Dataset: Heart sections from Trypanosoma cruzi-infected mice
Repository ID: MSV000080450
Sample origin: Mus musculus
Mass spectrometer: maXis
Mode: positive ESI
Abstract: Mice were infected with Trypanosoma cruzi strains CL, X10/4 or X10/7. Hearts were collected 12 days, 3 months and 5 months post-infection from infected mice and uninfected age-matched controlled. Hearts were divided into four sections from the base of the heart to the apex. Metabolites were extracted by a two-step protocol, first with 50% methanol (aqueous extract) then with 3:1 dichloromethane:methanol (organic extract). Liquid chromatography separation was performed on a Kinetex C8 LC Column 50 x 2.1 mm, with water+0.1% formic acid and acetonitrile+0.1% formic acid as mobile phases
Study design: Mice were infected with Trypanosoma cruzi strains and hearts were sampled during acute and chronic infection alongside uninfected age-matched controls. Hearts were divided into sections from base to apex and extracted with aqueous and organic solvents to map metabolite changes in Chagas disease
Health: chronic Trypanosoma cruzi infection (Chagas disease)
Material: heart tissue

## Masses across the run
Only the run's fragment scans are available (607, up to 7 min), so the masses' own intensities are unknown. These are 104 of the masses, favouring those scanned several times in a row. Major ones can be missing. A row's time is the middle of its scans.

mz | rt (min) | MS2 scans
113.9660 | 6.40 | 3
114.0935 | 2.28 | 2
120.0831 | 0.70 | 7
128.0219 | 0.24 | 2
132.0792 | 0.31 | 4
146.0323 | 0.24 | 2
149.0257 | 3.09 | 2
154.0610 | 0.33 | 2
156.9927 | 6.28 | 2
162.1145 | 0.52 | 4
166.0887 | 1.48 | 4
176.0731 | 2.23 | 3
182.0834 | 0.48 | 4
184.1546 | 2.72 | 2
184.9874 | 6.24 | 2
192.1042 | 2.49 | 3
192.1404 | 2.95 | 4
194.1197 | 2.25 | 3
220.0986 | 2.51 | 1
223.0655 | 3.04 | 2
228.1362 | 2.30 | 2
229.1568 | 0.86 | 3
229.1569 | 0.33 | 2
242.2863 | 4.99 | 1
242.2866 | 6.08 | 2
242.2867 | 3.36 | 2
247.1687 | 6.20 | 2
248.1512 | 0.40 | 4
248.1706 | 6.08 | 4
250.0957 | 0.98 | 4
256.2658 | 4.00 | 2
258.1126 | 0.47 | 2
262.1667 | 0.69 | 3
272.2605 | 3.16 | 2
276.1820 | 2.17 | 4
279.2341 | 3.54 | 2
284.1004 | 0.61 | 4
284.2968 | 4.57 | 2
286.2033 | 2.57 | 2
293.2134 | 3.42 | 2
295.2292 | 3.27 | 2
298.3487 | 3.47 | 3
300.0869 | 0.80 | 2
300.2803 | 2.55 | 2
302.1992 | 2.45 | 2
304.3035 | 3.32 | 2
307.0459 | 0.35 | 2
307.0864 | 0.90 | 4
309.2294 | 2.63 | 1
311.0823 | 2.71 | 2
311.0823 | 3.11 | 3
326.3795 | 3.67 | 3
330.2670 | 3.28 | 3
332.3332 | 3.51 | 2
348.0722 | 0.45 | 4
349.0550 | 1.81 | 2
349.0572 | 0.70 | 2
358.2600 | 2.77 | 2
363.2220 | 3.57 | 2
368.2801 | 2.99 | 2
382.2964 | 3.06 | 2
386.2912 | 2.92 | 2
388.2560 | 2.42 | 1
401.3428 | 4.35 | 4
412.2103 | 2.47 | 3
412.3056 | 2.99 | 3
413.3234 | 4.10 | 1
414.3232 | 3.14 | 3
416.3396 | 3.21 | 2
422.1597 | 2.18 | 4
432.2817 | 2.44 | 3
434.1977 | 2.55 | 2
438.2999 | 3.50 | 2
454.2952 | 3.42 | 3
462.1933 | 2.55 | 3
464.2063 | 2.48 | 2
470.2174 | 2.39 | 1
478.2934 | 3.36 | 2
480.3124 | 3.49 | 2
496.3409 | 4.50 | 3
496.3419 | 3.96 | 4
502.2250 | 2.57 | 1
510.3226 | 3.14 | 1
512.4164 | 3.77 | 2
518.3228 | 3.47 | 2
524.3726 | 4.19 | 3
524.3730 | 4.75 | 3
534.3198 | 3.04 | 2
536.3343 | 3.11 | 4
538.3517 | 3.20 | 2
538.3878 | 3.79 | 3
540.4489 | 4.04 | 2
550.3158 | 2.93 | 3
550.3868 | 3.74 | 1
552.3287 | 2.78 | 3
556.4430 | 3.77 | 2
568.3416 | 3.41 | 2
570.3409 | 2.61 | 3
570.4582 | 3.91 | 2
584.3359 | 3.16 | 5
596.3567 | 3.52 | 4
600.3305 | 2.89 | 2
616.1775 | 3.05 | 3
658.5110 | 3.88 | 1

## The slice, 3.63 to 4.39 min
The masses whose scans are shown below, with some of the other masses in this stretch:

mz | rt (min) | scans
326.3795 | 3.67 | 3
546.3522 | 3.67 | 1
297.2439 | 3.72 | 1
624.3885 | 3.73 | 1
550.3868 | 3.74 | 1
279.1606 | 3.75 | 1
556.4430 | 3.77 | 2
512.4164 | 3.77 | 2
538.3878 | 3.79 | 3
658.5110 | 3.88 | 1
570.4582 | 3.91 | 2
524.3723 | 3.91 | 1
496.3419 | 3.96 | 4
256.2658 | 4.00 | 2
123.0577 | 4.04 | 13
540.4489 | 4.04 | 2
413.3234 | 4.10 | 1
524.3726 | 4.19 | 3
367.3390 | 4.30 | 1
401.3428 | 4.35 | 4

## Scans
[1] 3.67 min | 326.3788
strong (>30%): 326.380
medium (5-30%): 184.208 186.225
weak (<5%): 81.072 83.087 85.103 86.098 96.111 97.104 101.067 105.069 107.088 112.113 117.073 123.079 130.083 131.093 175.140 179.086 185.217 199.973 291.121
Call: Tentative composition C22H48N+.

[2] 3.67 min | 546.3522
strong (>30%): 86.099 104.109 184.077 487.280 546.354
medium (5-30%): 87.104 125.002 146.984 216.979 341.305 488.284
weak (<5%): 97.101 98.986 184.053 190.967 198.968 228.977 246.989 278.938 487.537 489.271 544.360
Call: Likely the lipid LPC 18:0 (C26H54NO7P, [M+Na]+). Estimated probability 0.88.
Peaks: 546.354 precursor; 487.280 C23H45NaO7P+ loss of C3H9N; 341.305 C21H41O3+; 184.077 C12H10NO+; 146.984 C4H4O4P+; 104.109 C5H14NO+; 97.101 C7H13+

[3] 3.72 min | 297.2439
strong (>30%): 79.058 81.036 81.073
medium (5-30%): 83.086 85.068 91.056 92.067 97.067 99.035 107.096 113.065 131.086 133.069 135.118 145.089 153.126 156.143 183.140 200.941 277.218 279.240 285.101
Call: Tentative composition C18H33O3+. Much of the strong signal is not assigned to this ion.

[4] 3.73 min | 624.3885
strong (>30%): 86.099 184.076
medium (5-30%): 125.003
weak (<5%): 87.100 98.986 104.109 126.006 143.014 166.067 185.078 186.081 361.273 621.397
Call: Tentatively the lipid PC 22:1;O2 (C30H58NO10P, [M+H]+). Estimated probability 0.94.
Peaks: 184.076 C12H10NO+

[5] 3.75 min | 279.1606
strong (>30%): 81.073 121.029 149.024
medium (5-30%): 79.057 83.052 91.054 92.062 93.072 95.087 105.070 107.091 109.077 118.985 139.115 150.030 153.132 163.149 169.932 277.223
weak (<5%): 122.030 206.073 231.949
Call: Likely formula C16H22O4 ([M+H]+, ion C16H23O4+). Estimated probability 0.87. Likely class: Benzene and substituted derivatives.
Candidates for C16H22O4 [M+H]+, with the chance of each: Dibutyl phthalate, CCCCOC(=O)c1ccccc1C(=O)OCCCC: 0.34; Diisobutyl phthalate, CC(C)COC(=O)c1ccccc1C(=O)OCC(C)C: 0.04; other: 0.62
Peaks: 163.149 C12H19+; 149.024 C8H5O3+; 121.029 C7H5O2+; 105.070 C8H9+; 91.054 C7H7+

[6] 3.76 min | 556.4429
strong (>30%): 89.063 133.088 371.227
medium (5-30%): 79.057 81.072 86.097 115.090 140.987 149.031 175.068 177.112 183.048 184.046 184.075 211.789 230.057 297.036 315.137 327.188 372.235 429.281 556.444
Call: Tentative composition C28H62NO9+.

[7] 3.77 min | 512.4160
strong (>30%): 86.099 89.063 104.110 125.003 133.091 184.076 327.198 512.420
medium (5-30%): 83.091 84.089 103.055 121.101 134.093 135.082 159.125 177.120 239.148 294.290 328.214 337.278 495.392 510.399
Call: Mass differences fit NH3 to 495.392.

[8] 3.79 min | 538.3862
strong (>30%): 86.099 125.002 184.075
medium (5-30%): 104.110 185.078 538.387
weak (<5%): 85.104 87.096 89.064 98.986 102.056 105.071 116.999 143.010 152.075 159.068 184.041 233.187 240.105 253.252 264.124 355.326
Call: Tentatively the lipid LPC 19:0 (C27H56NO7P, [M+H]+). Estimated probability 0.53.

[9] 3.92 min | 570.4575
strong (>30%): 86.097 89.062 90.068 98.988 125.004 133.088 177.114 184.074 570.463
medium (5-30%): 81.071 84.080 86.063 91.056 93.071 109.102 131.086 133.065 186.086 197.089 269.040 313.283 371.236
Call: By mass alone: 131.086 C10H11+, 109.102 C8H13+, 93.071 C7H9+, 86.097 C5H12N+, 84.080 C5H10N+, 81.071 C6H9+. Often a marker: 84.080 (lysine or pipecolate immonium); isomers are possible.

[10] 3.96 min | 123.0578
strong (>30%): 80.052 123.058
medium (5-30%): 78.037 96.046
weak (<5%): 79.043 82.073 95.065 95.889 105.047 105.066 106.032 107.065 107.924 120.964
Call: Mass differences fit HCN to 96.046, HNCO to 80.052. By mass alone: 96.046 C5H6NO+.

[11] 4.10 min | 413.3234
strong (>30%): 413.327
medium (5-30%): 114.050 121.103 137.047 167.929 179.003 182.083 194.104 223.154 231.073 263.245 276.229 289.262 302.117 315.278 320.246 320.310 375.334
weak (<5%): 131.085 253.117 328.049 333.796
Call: Tentative composition C22H46NaO5+. Another ion of the same compound would help confirm this.

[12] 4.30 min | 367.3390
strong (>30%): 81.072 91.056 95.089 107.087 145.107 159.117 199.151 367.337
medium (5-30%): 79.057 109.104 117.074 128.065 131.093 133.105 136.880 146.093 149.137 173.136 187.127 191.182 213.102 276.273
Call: The ion is C27H43+. A better scan would help confirm this. Much of the strong signal is not assigned to this ion.

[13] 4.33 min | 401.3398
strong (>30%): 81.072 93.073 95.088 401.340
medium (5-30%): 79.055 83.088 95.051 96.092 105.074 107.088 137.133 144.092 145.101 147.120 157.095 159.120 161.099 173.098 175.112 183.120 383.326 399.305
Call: Tentative composition C27H45O2+. Much of the strong signal is not assigned to this ion.

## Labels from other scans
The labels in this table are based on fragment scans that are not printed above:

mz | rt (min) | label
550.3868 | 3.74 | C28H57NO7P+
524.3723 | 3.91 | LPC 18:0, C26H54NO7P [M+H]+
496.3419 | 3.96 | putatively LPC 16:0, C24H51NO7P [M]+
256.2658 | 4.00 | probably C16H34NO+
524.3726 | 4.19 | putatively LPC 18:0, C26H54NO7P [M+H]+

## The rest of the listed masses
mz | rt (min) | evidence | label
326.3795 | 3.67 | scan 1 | tentatively C22H48N+
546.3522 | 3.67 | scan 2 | likely LPC 18:0, C26H54NO7P [M+Na]+
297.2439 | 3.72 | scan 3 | tentatively C18H33O3+ (the spectrum may be mixed)
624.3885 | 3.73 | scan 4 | tentatively PC 22:1;O2, C30H58NO10P [M+H]+
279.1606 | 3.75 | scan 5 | probably C16H22O4 [M+H]+
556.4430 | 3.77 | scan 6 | tentatively C28H62NO9+
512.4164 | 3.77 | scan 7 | unlabelled
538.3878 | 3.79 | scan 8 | tentatively LPC 19:0, C27H56NO7P [M+H]+
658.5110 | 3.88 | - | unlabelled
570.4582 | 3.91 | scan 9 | unlabelled
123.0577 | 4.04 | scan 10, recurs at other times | unlabelled (perhaps background, or a peak's tail)
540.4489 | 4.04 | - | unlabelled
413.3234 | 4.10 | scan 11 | tentatively C22H46NaO5+
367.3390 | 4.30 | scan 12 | probably C27H43+ (the spectrum may be mixed)
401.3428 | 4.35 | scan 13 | tentatively C27H45O2+ (the spectrum may be mixed)